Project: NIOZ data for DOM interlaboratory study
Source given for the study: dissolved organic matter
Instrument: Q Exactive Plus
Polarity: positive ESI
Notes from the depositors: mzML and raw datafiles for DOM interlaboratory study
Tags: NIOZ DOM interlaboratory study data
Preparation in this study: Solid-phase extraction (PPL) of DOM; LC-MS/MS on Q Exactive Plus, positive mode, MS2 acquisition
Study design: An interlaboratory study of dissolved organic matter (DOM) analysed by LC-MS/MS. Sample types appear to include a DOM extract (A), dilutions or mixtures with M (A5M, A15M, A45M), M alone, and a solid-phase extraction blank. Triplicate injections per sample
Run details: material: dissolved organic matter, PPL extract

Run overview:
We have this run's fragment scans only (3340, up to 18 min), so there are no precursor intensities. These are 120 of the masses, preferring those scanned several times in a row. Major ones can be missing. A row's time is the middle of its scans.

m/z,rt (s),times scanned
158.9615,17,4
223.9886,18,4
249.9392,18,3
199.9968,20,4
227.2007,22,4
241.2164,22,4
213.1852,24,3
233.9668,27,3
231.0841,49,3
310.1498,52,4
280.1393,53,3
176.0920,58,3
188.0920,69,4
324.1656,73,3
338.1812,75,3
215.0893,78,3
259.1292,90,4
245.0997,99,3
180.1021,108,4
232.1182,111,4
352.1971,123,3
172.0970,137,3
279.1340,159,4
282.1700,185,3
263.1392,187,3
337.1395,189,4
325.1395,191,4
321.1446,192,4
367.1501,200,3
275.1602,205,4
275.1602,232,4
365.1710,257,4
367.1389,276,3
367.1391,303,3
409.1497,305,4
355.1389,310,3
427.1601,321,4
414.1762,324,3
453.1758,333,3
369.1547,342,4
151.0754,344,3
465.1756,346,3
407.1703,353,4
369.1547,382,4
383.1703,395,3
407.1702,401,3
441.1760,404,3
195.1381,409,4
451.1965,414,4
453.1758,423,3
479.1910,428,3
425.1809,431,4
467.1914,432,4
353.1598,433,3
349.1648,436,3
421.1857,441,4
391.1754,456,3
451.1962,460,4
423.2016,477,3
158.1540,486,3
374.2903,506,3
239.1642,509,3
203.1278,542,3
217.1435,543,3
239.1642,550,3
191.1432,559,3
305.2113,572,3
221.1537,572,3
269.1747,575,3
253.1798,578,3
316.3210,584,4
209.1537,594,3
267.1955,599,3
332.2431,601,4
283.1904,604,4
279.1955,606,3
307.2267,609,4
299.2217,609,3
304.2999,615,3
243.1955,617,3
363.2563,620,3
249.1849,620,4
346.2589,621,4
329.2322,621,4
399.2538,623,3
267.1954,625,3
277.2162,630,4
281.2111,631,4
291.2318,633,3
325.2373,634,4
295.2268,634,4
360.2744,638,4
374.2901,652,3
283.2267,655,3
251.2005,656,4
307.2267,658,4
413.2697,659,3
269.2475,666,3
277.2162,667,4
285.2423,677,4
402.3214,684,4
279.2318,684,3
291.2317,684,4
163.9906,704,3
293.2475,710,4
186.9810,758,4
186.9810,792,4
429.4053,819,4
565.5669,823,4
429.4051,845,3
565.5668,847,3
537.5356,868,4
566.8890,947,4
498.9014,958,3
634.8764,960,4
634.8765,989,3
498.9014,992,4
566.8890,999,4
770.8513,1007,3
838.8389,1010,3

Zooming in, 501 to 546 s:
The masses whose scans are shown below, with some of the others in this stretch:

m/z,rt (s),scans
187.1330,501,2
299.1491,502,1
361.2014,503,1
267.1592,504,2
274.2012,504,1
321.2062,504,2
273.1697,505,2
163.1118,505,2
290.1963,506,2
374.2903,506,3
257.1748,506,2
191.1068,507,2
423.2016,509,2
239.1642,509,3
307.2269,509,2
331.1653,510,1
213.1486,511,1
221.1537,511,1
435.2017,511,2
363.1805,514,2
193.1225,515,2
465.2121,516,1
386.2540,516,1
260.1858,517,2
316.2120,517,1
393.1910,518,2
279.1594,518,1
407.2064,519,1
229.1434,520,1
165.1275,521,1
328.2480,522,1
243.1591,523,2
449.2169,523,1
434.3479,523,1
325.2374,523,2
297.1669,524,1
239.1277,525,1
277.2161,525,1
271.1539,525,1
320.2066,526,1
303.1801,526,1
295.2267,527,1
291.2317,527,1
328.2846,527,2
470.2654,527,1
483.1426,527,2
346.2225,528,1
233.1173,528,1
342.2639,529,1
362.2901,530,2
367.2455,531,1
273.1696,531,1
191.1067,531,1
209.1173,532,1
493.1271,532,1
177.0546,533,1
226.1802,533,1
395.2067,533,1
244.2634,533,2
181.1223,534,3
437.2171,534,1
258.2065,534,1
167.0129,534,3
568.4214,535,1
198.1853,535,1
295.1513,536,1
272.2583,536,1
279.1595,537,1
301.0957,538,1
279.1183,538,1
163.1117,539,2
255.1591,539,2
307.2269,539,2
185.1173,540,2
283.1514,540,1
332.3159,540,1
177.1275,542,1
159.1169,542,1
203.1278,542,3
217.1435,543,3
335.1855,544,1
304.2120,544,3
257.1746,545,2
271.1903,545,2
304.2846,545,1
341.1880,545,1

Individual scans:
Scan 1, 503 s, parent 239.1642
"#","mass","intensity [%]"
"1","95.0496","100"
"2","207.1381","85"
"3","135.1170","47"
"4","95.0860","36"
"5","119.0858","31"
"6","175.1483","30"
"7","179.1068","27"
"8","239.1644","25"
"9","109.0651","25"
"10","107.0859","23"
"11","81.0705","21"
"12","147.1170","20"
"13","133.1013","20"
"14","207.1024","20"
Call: Ion C14H23O3+, likely [M+H]+ of C14H22O3; structure open.
Peaks: 81.0705: C6H9+ loss of C8H14O3; 95.0496: C6H7O+ loss of C8H16O2; 95.0860: C7H11+ loss of C7H12O3; 107.0859: C8H11+ loss of C6H12O3; 109.0651: C7H9O+ loss of C7H14O2; 119.0858: C9H11+ loss of C5H12O3; 133.1013: C10H13+ loss of C4H10O3; 135.1170: C10H15+ loss of C4H8O3; 147.1170: C11H15+ loss of C3H8O3; 175.1483: C13H19+ loss of CH2O2 + H2O; 179.1068: C11H15O2+ loss of C3H8O; 207.1381: C13H19O2+ loss of CH4O; 239.1644: C14H23O3+ precursor

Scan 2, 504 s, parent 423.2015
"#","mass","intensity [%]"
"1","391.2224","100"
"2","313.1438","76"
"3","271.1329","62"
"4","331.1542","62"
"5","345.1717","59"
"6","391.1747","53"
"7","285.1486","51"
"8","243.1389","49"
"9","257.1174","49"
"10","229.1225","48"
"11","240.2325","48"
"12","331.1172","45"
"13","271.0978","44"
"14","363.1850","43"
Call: Ion C22H31O8+, likely [M+H]+ of C22H30O8; structure open.
Peaks: 229.1225: C15H17O2+ loss of C7H14O6; 243.1389: C16H19O2+ loss of C6H12O6; 257.1174: C16H17O3+ loss of C6H14O5; 271.1329: C17H19O3+ loss of C5H12O5; 285.1486: C18H21O3+ loss of C4H10O5; 313.1438: C19H21O4+; 331.1542: C19H23O5+ loss of C3H8O3; 345.1717: C20H25O5+ loss of C2H6O3

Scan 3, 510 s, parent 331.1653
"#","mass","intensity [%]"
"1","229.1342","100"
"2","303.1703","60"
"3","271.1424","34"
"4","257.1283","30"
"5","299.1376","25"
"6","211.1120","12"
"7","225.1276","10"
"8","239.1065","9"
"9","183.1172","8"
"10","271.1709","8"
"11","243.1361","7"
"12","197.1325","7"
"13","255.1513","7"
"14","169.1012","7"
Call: Ion C18H23N2O4+, likely [M+H]+ of C18H22N2O4; structure open.
Peaks: 169.1012: C13H13+ loss of C5H10N2O4; 183.1172: C14H15+ loss of C4H8N2O4; 197.1325: C15H17+ loss of C3H6N2O4; 211.1120: C15H15O+ loss of C3H8N2O3; 225.1276: C16H17O+ loss of C2H6N2O3; 229.1342: C14H17N2O+ loss of C4H6O3; 239.1065: C16H15O2+ loss of C2H8N2O2; 257.1283: C15H17N2O2+ loss of C3H6O2; 303.1703: C17H23N2O3+ loss of CO

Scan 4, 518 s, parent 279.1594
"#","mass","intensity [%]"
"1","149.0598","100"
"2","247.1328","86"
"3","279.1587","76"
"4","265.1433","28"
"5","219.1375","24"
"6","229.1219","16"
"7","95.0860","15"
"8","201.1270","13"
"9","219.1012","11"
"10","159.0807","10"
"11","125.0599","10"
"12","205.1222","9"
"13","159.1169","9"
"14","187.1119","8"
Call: The ion is C16H23O4+.
Peaks: 95.0860: C7H11+ loss of C9H12O4; 125.0599: C7H9O2+ loss of C9H14O2; 149.0598: C9H9O2+ loss of C7H14O2; 159.0807: C11H11O+ loss of C5H12O3; 159.1169: C12H15+ loss of C4H8O4; 187.1119: C13H15O+ loss of C3H8O3; 205.1222: C13H17O2+ loss of C3H6O2; 219.1012: C13H15O3+ loss of C3H8O; 247.1328: C15H19O3+ loss of CH4O; 265.1433: C15H21O4+ loss of CH2; 279.1587: C16H23O4+ precursor

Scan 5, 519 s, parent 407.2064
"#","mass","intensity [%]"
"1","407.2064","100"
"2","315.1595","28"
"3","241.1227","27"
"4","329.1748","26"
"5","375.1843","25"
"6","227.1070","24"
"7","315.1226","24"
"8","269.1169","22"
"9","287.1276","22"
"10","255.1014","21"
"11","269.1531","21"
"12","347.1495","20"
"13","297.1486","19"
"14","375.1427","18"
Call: Ion C22H31O7+, likely [M+H]+ of C22H30O7; structure open.
Peaks: 227.1070: C15H15O2+ loss of C7H16O5; 241.1227: C16H17O2+ loss of C6H14O5; 297.1486: C19H21O3+; 315.1595: C19H23O4+ loss of C3H8O3; 329.1748: C20H25O4+ loss of C2H6O3; 347.1495: C19H23O6+ loss of C3H8O; 407.2064: C22H31O7+ precursor

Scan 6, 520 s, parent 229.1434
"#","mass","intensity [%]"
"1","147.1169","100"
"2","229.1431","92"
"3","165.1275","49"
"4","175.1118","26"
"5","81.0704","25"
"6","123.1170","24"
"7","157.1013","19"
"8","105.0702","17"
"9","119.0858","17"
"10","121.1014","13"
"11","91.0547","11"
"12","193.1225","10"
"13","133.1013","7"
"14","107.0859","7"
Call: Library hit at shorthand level: FA 12:2;O2 | C12H20O4 | [M+H]+. Only the carbons, unsaturation and extra oxygens of the chain are known. Compound class: fatty acid.
Peaks: 81.0704: C6H9+ loss of C6H12O4; 91.0547: C7H7+; 105.0702: C8H9+; 107.0859: C8H11+ loss of C4H10O4; 119.0858: C9H11+; 121.1014: C9H13+ loss of C3H8O4; 123.1170: C9H15+ loss of C3H6O4; 133.1013: C10H13+; 147.1169: C11H15+; 157.1013: C12H13+; 165.1275: C11H17O+ loss of CH2O2 + H2O; 175.1118: C12H15O+ loss of 3 H2O; 193.1225: C12H17O2+ loss of 2 H2O; 229.1431: C12H21O4+ precursor

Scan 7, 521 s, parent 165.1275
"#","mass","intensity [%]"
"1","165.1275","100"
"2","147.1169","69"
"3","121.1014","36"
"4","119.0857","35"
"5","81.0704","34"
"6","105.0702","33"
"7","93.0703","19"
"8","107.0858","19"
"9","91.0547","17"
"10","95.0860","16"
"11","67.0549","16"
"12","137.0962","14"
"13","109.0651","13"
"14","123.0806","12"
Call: The ion is C11H17O+. Likely class: Organooxygen compounds. May be an in-source fragment.
Peaks: 67.0549: C5H7+ loss of C6H10O; 81.0704: C6H9+ loss of C5H8O; 91.0547: C7H7+ loss of C4H10O; 93.0703: C7H9+ loss of C4H8O; 95.0860: C7H11+ loss of C4H6O; 105.0702: C8H9+ loss of C3H8O; 107.0858: C8H11+ loss of C3H6O; 109.0651: C7H9O+ loss of C4H8; 119.0857: C9H11+ loss of C2H6O; 121.1014: C9H13+ loss of C2H4O; 123.0806: C8H11O+ loss of C3H6; 137.0962: C9H13O+ loss of C2H4; 147.1169: C11H15+ loss of H2O; 165.1275: C11H17O+ precursor

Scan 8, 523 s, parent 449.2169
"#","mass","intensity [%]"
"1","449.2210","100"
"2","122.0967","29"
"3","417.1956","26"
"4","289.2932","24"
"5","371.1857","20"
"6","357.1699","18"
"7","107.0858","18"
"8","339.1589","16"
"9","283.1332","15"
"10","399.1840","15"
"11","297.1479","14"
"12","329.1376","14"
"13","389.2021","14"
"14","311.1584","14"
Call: The ion is C24H33O8+.
Peaks: 107.0858: C8H11+; 283.1332: C18H19O3+ loss of C6H14O5; 357.1699: C21H25O5+ loss of C3H8O3; 371.1857: C22H27O5+ loss of C2H6O3; 449.2210: C24H33O8+ precursor

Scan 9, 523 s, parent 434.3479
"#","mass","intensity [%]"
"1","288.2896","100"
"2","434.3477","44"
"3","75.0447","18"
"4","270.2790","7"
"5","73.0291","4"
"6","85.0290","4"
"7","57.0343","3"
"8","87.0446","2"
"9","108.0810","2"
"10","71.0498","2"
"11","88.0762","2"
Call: The ion is C23H48NO6+.
Peaks: 73.0291: C3H5O2+; 75.0447: C3H7O2+; 270.2790: C17H36NO+ loss of C6H12O5; 288.2896: C17H38NO2+ loss of C6H10O4; 434.3477: C23H48NO6+ precursor

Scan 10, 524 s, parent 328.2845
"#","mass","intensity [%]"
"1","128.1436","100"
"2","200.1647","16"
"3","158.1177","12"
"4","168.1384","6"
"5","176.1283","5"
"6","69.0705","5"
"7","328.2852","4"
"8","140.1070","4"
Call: The ion is C19H38NO3+.
Peaks: 69.0705: C5H9+; 128.1436: C8H18N+; 158.1177: C8H16NO2+ loss of C11H22O; 168.1384: C10H18NO+ loss of C9H20O2; 176.1283: C8H18NO3+ loss of C11H20; 200.1647: C11H22NO2+ loss of C8H16O; 328.2852: C19H38NO3+ precursor

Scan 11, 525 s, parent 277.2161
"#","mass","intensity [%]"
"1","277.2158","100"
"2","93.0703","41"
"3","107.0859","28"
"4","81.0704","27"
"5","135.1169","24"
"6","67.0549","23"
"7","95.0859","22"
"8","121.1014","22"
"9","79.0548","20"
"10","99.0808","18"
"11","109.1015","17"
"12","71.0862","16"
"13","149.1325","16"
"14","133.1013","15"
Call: The ion is C18H29O2+. May be an in-source fragment.
Peaks: 67.0549: C5H7+; 71.0862: C5H11+; 79.0548: C6H7+ loss of C12H22O2; 81.0704: C6H9+ loss of C12H20O2; 93.0703: C7H9+ loss of C11H20O2; 95.0859: C7H11+ loss of C11H18O2; 99.0808: C6H11O+ loss of C12H18O; 107.0859: C8H11+ loss of C10H18O2; 109.1015: C8H13+ loss of C10H16O2; 121.1014: C9H13+ loss of C9H16O2; 133.1013: C10H13+ loss of C8H16O2; 135.1169: C10H15+ loss of C8H14O2; 149.1325: C11H17+ loss of C7H12O2; 277.2158: C18H29O2+ precursor

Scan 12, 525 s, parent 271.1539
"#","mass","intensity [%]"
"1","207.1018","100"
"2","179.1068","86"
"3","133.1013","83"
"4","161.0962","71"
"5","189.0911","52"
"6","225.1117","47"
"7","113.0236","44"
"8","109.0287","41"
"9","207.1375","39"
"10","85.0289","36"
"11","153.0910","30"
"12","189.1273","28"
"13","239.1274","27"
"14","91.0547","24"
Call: Ion C14H23O5+, likely [M+H]+ of C14H22O5; structure open.
Peaks: 85.0289: C4H5O2+ loss of C10H18O3; 91.0547: C7H7+ loss of C7H16O5; 109.0287: C6H5O2+ loss of C8H18O3; 113.0236: C5H5O3+ loss of C9H18O2; 133.1013: C10H13+ loss of C4H10O5; 153.0910: C9H13O2+ loss of C5H10O3; 161.0962: C11H13O+; 179.1068: C11H15O2+ loss of C3H8O3; 189.0911: C12H13O2+; 189.1273: C13H17O+; 207.1018: C12H15O3+
Possible structures for C14H22O5 [M+H]+ (probability): dimethyl 4-oxododec-2-enedioate, COC(=O)C=CC(=O)CCCCCCCC(=O)OC (27%); none of these (73%)

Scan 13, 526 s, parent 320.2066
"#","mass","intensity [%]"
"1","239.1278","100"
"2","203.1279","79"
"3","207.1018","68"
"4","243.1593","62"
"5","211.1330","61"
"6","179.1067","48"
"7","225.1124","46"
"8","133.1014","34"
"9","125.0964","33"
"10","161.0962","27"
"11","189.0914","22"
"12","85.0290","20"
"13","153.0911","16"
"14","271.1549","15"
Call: Ion C15H30NO6+, likely [M+NH4]+ of C15H26O6; structure open.
Peaks: 85.0290: C4H5O2+; 125.0964: C8H13O+ loss of C7H17NO5; 133.1014: C10H13+; 153.0911: C9H13O2+; 161.0962: C11H13O+; 189.0914: C12H13O2+; 203.1279: C10H19O4+ loss of C5H11NO2; 207.1018: C12H15O3+; 211.1330: C12H19O3+; 225.1124: C12H17O4+; 239.1278: C13H19O4+; 243.1593: C13H23O4+ loss of C2H7NO2; 271.1549: C14H23O5+

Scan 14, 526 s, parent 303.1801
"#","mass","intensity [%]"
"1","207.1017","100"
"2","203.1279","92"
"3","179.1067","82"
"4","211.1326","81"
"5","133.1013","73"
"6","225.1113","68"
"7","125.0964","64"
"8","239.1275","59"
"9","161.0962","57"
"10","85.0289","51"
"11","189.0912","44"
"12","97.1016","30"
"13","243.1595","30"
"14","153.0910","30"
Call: Appears at about the same time as scan 13, and the two masses fit one molecule, C15H26O6, as [M+NH4]+ there and [M+H]+ here. So this ion is probably C15H27O6+.
Peaks: 85.0289: C4H5O2+; 97.1016: C7H13+; 125.0964: C8H13O+ loss of C7H14O5; 133.1013: C10H13+; 153.0910: C9H13O2+ loss of C6H14O4; 161.0962: C11H13O+; 189.0912: C12H13O2+; 203.1279: C10H19O4+ loss of C5H8O2; 207.1017: C12H15O3+; 211.1326: C12H19O3+ loss of C3H8O3; 239.1275: C13H19O4+; 243.1595: C13H23O4+ loss of C2H4O2

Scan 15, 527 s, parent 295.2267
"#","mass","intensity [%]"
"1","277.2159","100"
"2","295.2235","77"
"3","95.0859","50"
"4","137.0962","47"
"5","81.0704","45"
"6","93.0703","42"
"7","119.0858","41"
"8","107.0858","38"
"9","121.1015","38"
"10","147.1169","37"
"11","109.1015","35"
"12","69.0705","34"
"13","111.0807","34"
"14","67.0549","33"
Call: The ion is C18H31O3+.
Peaks: 67.0549: C5H7+; 69.0705: C5H9+; 81.0704: C6H9+; 93.0703: C7H9+; 95.0859: C7H11+; 107.0858: C8H11+ loss of C10H20O3; 109.1015: C8H13+ loss of C10H18O3; 111.0807: C7H11O+ loss of C11H20O2; 119.0858: C9H11+ loss of C9H20O3; 121.1015: C9H13+ loss of C9H18O3; 137.0962: C9H13O+ loss of C9H18O2; 147.1169: C11H15+ loss of C7H16O3

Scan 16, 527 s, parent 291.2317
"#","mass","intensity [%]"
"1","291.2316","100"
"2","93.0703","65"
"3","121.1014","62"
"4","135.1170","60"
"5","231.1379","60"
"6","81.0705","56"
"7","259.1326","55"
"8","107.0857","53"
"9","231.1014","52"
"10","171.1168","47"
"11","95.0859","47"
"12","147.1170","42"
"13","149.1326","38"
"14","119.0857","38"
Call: The ion is C19H31O2+.
Peaks: 81.0705: C6H9+; 93.0703: C7H9+ loss of C12H22O2; 95.0859: C7H11+ loss of C12H20O2; 107.0857: C8H11+ loss of C11H20O2; 119.0857: C9H11+ loss of C10H20O2; 121.1014: C9H13+ loss of C10H18O2; 135.1170: C10H15+ loss of C9H16O2; 147.1170: C11H15+ loss of C8H16O2; 149.1326: C11H17+ loss of C8H14O2; 291.2316: C19H31O2+ precursor

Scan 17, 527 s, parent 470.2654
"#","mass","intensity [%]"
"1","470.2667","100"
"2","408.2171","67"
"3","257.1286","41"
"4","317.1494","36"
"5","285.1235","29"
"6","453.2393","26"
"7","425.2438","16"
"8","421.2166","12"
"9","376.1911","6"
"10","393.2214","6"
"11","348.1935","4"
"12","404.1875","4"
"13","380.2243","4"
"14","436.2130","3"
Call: The ion is C26H36N3O5+.
Peaks: 257.1286: C15H17N2O2+; 285.1235: C16H17N2O3+ loss of C10H19NO2; 348.1935: C18H26N3O4+ loss of C8H10O; 376.1911: C24H26NO3+; 380.2243: C24H30NO3+ loss of C2H6N2O2; 408.2171: C25H30NO4+ loss of CH6N2O; 425.2438: C25H33N2O4+ loss of CH3NO; 453.2393: C26H33N2O5+ loss of NH3; 470.2667: C26H36N3O5+ precursor

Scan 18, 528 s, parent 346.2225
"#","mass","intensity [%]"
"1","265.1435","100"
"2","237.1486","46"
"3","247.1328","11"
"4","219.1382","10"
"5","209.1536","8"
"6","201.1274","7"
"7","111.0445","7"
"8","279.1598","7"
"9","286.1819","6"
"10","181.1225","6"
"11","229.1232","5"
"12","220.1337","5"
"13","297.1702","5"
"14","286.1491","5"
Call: Ion C17H32NO6+, likely [M+NH4]+ of C17H28O6; structure open.
Peaks: 111.0445: C6H7O2+; 181.1225: C11H17O2+ loss of C6H15NO4; 201.1274: C14H17O+; 209.1536: C13H21O2+ loss of C4H11NO4; 219.1382: C14H19O2+; 229.1232: C15H17O2+; 237.1486: C14H21O3+; 247.1328: C15H19O3+; 265.1435: C15H21O4+; 279.1598: C16H23O4+; 297.1702: C16H25O5+

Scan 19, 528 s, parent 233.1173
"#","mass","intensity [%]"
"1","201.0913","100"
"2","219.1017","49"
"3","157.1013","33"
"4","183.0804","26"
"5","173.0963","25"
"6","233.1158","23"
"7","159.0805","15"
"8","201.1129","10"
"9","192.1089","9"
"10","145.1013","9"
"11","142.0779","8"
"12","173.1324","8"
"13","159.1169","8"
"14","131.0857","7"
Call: The ion is C14H17O3+.
Peaks: 131.0857: C10H11+ loss of C4H6O3; 145.1013: C11H13+ loss of C3H4O3; 157.1013: C12H13+ loss of C2H4O3; 159.0805: C11H11O+ loss of C3H6O2; 159.1169: C12H15+ loss of C2H2O3; 173.0963: C12H13O+ loss of C2H4O2; 183.0804: C13H11O+; 201.0913: C13H13O2+ loss of CH4O; 219.1017: C13H15O3+ loss of CH2; 233.1158: C14H17O3+ precursor

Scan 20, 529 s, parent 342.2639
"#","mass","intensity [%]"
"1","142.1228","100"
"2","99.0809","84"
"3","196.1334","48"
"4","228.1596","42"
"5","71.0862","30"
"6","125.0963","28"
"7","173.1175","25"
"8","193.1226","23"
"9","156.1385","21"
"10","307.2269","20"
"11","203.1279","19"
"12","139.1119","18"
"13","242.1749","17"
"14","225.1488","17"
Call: Ion formula probably C19H36NO4+.
Peaks: 71.0862: C5H11+; 99.0809: C6H11O+; 125.0963: C8H13O+; 139.1119: C9H15O+; 142.1228: C8H16NO+; 156.1385: C9H18NO+ loss of C10H18O3; 173.1175: C9H17O3+ loss of C10H19NO; 196.1334: C11H18NO2+ loss of C8H18O2; 203.1279: C10H19O4+ loss of C9H17N; 225.1488: C13H21O3+ loss of C6H15NO; 228.1596: C12H22NO3+ loss of C7H14O; 242.1749: C13H24NO3+ loss of C6H12O; 307.2269: C19H31O3+ loss of H2O + NH3

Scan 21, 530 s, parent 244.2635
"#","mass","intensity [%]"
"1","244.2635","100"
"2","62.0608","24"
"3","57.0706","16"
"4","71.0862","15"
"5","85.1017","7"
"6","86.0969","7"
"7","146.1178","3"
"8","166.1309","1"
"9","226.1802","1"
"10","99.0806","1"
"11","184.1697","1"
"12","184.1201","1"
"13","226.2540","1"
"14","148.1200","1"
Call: Ion C15H34NO+, likely [M+H]+ of C15H33NO; structure open.
Peaks: 57.0706: C4H9+ loss of C11H25NO; 62.0608: C2H8NO+ loss of C13H26; 71.0862: C5H11+ loss of C10H23NO; 85.1017: C6H13+ loss of C9H21NO; 86.0969: C5H12N+ loss of C10H22O; 244.2635: C15H34NO+ precursor
Possible structures for C15H33NO [M+H]+ (probability): 2-(tridecan-2-ylamino)ethanol, CCCCCCCCCCCC(C)NCCO (15%); none of these (85%)

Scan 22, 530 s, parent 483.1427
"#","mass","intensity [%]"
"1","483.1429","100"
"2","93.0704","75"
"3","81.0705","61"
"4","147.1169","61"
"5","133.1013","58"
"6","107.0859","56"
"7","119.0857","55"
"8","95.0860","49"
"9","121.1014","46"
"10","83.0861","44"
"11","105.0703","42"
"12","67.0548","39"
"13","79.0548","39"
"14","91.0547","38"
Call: Formula only (level 4): C24H28O8, [M+K]+.
Peaks: 67.0548: C5H7+; 79.0548: C6H7+; 81.0705: C6H9+; 83.0861: C6H11+; 91.0547: C7H7+; 93.0704: C7H9+; 95.0860: C7H11+; 105.0703: C8H9+; 107.0859: C8H11+; 119.0857: C9H11+; 121.1014: C9H13+; 133.1013: C10H13+; 147.1169: C11H15+; 483.1429: C24H28KO8+ precursor

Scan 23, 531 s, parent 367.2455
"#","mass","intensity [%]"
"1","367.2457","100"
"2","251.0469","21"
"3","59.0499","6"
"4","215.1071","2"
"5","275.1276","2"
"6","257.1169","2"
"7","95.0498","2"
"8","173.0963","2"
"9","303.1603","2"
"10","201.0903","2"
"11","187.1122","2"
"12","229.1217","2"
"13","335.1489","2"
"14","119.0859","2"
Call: Ion formula probably C19H36NaO5+. Another ion of the same compound would help confirm this.

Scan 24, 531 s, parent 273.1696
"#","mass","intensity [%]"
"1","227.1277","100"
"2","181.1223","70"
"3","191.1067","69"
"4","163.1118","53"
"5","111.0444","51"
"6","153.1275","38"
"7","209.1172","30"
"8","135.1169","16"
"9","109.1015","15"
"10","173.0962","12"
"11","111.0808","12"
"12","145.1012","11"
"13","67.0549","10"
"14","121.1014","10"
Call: Ion C14H25O5+, likely [M+H]+ of C14H24O5; structure open.
Peaks: 67.0549: C5H7+; 109.1015: C8H13+ loss of C6H12O5; 111.0444: C6H7O2+ loss of C8H18O3; 111.0808: C7H11O+ loss of C7H14O4; 121.1014: C9H13+ loss of C5H12O5; 135.1169: C10H15+ loss of C4H10O5; 145.1012: C11H13+; 153.1275: C10H17O+ loss of C4H8O4; 163.1118: C11H15O+; 173.0962: C12H13O+; 181.1223: C11H17O2+ loss of C3H8O3; 191.1067: C12H15O2+; 209.1172: C12H17O3+; 227.1277: C12H19O4+ loss of C2H6O

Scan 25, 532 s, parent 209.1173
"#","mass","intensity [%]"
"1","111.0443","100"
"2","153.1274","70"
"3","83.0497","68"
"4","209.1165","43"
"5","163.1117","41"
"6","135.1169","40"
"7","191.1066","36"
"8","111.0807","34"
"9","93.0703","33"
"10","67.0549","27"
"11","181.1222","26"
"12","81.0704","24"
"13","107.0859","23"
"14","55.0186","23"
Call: The ion is C12H17O3+.
Peaks: 55.0186: C3H3O+ loss of C9H14O2; 67.0549: C5H7+ loss of C7H10O3; 81.0704: C6H9+ loss of C6H8O3; 83.0497: C5H7O+ loss of C7H10O2; 93.0703: C7H9+ loss of C5H8O3; 107.0859: C8H11+ loss of C4H6O3; 111.0443: C6H7O2+ loss of C6H10O; 111.0807: C7H11O+ loss of C5H6O2; 135.1169: C10H15+ loss of C2H2O3; 153.1274: C10H17O+ loss of C2O2; 163.1117: C11H15O+ loss of CH2O2; 181.1222: C11H17O2+ loss of CO; 191.1066: C12H15O2+ loss of H2O; 209.1165: C12H17O3+ precursor

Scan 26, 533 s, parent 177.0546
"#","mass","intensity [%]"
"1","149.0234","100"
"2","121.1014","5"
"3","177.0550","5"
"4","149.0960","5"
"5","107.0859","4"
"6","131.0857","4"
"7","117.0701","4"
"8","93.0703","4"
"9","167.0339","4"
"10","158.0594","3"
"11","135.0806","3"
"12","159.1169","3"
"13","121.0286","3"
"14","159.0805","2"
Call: The ion is C10H9O3+.
Peaks: 149.0234: C8H5O3+ loss of C2H4; 177.0550: C10H9O3+ precursor
Possible structures for C10H10O4 [M+H-H2O]+ (probability): Monoethyl phthalate, CCOC(=O)c1ccccc1C(=O)O (19%); none of these (81%)

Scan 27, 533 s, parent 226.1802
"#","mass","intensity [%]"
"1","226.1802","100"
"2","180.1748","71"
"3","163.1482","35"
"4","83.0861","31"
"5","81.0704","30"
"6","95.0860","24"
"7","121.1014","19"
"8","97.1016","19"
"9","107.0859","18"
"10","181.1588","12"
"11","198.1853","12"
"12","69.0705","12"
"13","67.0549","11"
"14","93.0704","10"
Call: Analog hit: FA 13:1;O2 | [M+H-H2O]+ | delta -0.9840 | +HN -O. Ion formula C13H24NO2+. Most simply O replaced by NH (such as acid to amide), position undetermined. The scaffold is a hypothesis.
Peaks: 67.0549: C5H7+ loss of C8H17NO2; 69.0705: C5H9+ loss of C8H15NO2; 81.0704: C6H9+ loss of C7H15NO2; 83.0861: C6H11+ loss of C7H13NO2; 93.0704: C7H9+ loss of C6H15NO2; 95.0860: C7H11+ loss of C6H13NO2; 97.1016: C7H13+ loss of C6H11NO2; 107.0859: C8H11+ loss of C5H13NO2; 121.1014: C9H13+ loss of C4H11NO2; 163.1482: C12H19+ loss of CH5NO2; 180.1748: C12H22N+ loss of CH2O2; 181.1588: C12H21O+ loss of CH3NO; 226.1802: C13H24NO2+ precursor

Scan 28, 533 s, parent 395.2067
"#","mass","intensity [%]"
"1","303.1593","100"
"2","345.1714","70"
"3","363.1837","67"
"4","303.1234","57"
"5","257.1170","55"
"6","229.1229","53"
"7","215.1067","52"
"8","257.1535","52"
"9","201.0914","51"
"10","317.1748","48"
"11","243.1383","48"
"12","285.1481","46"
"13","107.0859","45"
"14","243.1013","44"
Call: Ion C21H31O7+, likely [M+H]+ of C21H30O7; structure open.
Peaks: 107.0859: C8H11+; 201.0914: C13H13O2+ loss of C8H18O5; 215.1067: C14H15O2+ loss of C7H16O5; 229.1229: C15H17O2+ loss of C6H14O5; 243.1383: C16H19O2+ loss of C5H12O5; 257.1535: C17H21O2+ loss of C4H10O5; 303.1593: C18H23O4+ loss of C3H8O3; 317.1748: C19H25O4+ loss of C2H6O3; 345.1714: C20H25O5+

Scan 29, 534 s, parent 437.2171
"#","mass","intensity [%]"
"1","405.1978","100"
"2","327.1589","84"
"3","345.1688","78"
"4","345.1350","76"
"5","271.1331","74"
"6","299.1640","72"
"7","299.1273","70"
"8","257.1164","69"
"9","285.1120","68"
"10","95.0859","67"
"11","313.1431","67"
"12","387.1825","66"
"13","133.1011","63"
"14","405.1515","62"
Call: Ion formula probably C23H33O8+.
Peaks: 95.0859: C7H11+; 133.1011: C10H13+; 271.1331: C17H19O3+ loss of C6H14O5; 387.1825: C22H27O6+

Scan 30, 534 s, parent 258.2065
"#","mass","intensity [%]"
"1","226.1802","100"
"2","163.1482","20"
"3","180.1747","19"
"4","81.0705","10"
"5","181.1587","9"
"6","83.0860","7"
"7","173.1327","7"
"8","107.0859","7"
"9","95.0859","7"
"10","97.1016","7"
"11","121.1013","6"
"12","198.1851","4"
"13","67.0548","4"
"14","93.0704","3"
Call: The ion is C14H28NO3+. Likely class: Fatty Acyls.
Peaks: 81.0705: C6H9+ loss of C8H19NO3; 83.0860: C6H11+ loss of C8H17NO3; 95.0859: C7H11+ loss of C7H17NO3; 97.1016: C7H13+ loss of C7H15NO3; 107.0859: C8H11+; 121.1013: C9H13+; 163.1482: C12H19+; 173.1327: C13H17+; 180.1747: C12H22N+ loss of C2H6O3; 181.1587: C12H21O+ loss of C2H7NO2; 198.1851: C12H24NO+ loss of C2H4O2; 226.1802: C13H24NO2+ loss of CH4O

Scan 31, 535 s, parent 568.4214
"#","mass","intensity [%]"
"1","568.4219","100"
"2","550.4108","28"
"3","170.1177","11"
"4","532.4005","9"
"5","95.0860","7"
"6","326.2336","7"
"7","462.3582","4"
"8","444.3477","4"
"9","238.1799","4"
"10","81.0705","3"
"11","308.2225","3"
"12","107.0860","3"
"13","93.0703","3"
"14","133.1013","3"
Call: The ion is C32H58NO7+.
Peaks: 81.0705: C6H9+; 93.0703: C7H9+; 95.0860: C7H11+; 107.0860: C8H11+; 133.1013: C10H13+; 170.1177: C9H16NO2+; 238.1799: C14H24NO2+; 308.2225: C18H30NO3+; 326.2336: C18H32NO4+; 462.3582: C28H48NO4+ loss of C4H10O3; 532.4005: C32H54NO5+ loss of 2 H2O; 550.4108: C32H56NO6+ loss of H2O; 568.4219: C32H58NO7+ precursor

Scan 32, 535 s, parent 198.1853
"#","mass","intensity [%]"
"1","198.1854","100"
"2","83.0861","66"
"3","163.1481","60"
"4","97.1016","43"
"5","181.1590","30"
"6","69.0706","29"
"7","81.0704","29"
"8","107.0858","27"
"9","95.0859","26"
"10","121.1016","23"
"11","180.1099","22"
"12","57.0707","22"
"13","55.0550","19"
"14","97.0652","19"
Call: The ion is C12H24NO+.
Peaks: 55.0550: C4H7+ loss of C8H17NO; 57.0707: C4H9+ loss of C8H15NO; 69.0706: C5H9+ loss of C7H15NO; 81.0704: C6H9+ loss of C6H15NO; 83.0861: C6H11+ loss of C6H13NO; 95.0859: C7H11+ loss of C5H13NO; 97.0652: C6H9O+ loss of C6H15N; 97.1016: C7H13+ loss of C5H11NO; 107.0858: C8H11+; 121.1016: C9H13+; 163.1481: C12H19+ loss of H2O + NH3; 181.1590: C12H21O+ loss of NH3; 198.1854: C12H24NO+ precursor

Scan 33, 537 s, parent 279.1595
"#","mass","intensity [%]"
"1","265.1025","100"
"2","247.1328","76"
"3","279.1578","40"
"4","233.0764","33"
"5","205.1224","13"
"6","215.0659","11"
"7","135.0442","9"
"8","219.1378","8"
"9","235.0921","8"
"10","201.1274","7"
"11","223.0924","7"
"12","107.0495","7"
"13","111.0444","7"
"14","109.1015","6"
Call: Ion formula probably C16H23O4+. Much of the strong signal is not assigned to this ion.

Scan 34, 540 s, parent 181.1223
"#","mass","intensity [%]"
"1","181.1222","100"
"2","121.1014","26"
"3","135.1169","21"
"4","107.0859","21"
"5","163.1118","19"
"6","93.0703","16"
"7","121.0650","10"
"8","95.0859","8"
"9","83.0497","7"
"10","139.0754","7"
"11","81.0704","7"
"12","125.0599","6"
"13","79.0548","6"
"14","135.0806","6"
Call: [M+H]+ of C11H16O2. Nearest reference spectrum Dihydroactinidiolide, CC1(C)CCCC2(C)OC(=O)C=C12; the fit is partial, so an isomer is as likely. Compound class: Organoheterocyclic compounds > Benzofurans.
Peaks: 79.0548: C6H7+ loss of C5H10O2; 81.0704: C6H9+ loss of C5H8O2; 93.0703: C7H9+ loss of C4H8O2; 95.0859: C7H11+ loss of C4H6O2; 107.0859: C8H11+ loss of C3H6O2; 121.0650: C8H9O+ loss of C3H8O; 121.1014: C9H13+ loss of C2H4O2; 125.0599: C7H9O2+ loss of C4H8; 135.1169: C10H15+ loss of CH2O2; 139.0754: C8H11O2+ loss of C3H6; 163.1118: C11H15O+ loss of H2O; 181.1222: C11H17O2+ precursor

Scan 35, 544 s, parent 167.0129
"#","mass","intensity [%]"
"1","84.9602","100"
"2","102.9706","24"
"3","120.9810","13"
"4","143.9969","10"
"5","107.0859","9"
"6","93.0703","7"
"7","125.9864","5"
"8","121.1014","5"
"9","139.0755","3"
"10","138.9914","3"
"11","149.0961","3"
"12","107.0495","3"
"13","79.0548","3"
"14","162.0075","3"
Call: Likely inorganic or metal-containing ion.

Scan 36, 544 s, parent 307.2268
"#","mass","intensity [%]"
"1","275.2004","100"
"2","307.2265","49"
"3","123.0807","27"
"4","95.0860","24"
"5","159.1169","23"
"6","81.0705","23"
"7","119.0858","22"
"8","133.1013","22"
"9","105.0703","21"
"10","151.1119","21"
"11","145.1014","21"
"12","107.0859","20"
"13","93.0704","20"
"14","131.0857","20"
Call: The ion is C19H31O3+.
Peaks: 81.0705: C6H9+; 93.0704: C7H9+; 95.0860: C7H11+; 105.0703: C8H9+; 107.0859: C8H11+; 119.0858: C9H11+ loss of C10H20O3; 123.0807: C8H11O+ loss of C11H20O2; 131.0857: C10H11+ loss of C9H20O3; 133.1013: C10H13+ loss of C9H18O3; 145.1014: C11H13+ loss of C8H18O3; 151.1119: C10H15O+ loss of C9H16O2; 159.1169: C12H15+ loss of C7H16O3; 307.2265: C19H31O3+ precursor

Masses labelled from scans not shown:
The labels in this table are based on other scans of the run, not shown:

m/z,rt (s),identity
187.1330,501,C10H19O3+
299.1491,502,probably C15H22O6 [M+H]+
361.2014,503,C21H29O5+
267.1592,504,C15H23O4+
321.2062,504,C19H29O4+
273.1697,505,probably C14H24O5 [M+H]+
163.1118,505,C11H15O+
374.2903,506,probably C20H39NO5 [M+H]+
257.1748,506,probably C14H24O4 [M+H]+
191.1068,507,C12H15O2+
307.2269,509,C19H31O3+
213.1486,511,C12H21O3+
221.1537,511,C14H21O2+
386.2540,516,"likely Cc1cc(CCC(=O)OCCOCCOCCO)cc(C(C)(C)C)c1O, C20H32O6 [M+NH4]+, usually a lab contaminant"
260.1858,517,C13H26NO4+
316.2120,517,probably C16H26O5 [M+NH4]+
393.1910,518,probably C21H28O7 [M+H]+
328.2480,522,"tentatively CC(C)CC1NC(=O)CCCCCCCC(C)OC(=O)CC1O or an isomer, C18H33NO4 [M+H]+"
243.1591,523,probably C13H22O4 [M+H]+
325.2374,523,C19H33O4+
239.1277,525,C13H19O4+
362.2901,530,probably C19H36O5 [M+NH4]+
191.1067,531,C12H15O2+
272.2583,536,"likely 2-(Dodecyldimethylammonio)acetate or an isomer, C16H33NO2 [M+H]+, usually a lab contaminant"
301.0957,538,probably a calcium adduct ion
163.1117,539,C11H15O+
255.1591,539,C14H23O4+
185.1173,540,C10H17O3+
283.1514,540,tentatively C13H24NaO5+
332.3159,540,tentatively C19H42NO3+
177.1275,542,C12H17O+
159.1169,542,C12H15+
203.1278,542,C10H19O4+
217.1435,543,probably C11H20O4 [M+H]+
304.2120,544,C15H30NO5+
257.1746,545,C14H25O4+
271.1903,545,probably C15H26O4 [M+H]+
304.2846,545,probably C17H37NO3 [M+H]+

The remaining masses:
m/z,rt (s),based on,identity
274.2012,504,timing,probably [M+NH4]+ of the molecule that gives 257.1748 (C14H24O4)
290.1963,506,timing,probably [M+NH4]+ of the molecule that gives 273.1697 (C14H24O5)
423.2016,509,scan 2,probably C22H30O8 [M+H]+
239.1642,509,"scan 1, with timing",probably [M+H-H2O]+ of the molecule that gives 257.1748 (C14H24O4)
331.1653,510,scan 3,probably C18H22N2O4 [M+H]+
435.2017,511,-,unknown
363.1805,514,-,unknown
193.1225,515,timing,probably [M+H-2H2O]+ of the molecule that gives 229.1434 (putatively FA 12:2;O2)
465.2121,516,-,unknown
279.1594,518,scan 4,C16H23O4+
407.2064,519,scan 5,probably C22H30O7 [M+H]+
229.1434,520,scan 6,"putatively FA 12:2;O2, C12H20O4 [M+H]+"
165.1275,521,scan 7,C11H17O+
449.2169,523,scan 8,C24H33O8+
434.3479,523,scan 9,C23H48NO6+
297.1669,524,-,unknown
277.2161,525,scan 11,C18H29O2+
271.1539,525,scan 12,probably C14H22O5 [M+H]+
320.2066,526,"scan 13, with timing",probably [M+NH4]+ of the molecule that gives 303.1801 (C15H26O6)
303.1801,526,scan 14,probably C15H26O6 [M+H]+
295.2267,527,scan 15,C18H31O3+
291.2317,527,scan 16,C19H31O2+
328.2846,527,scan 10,C19H38NO3+
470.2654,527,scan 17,C26H36N3O5+
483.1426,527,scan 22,probably C24H28O8 [M+K]+
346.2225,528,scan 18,probably C17H28O6 [M+NH4]+
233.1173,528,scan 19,C14H17O3+
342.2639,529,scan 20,tentatively C19H36NO4+
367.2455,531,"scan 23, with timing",probably [M+Na]+ of the molecule that gives 362.2901 (C19H36O5)
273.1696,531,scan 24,probably C14H24O5 [M+H]+
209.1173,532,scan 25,C12H17O3+
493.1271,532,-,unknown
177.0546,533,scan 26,C10H9O3+
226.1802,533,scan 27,C13H24NO2+
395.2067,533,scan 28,probably C21H30O7 [M+H]+
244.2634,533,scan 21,probably C15H33NO [M+H]+
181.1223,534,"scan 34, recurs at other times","tentatively Dihydroactinidiolide or an isomer, C11H16O2 [M+H]+ (perhaps background, or a peak's tail)"
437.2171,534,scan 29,tentatively C23H33O8+
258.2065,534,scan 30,C14H28NO3+
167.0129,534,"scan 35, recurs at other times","probably an inorganic or metal-containing ion (perhaps background, or a peak's tail)"
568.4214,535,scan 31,C32H58NO7+
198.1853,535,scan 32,C12H24NO+
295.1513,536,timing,probably [M+Na]+ of the molecule that gives 273.1696 (C14H24O5)
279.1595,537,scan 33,tentatively C16H23O4+ (the spectrum may be mixed)
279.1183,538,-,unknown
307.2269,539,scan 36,C19H31O3+
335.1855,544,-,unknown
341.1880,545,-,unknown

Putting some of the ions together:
- At 505 s, 2 masses probably come from one molecule, C14H24O5: 273.1697 [M+H]+ and 290.1963 [M+NH4]+.
- At 506 s, 3 masses probably come from one molecule, C14H24O4: 257.1748 [M+H]+, 274.2012 [M+NH4]+ and 239.1642 [M+H-H2O]+.
- At 520 s, 2 masses probably come from one molecule, putatively FA 12:2;O2 (C12H20O4): 229.1434 [M+H]+ and 193.1225 [M+H-2H2O]+.
- At 526 s, 2 masses probably come from one molecule, C15H26O6: 303.1801 [M+H]+ and 320.2066 [M+NH4]+.
- At 530 s, 2 masses probably come from one molecule, C19H36O5: 362.2901 [M+NH4]+ and 367.2455 [M+Na]+.
- At 531 s, 2 masses probably come from one molecule, C14H24O5: 273.1696 [M+H]+ and 295.1513 [M+Na]+.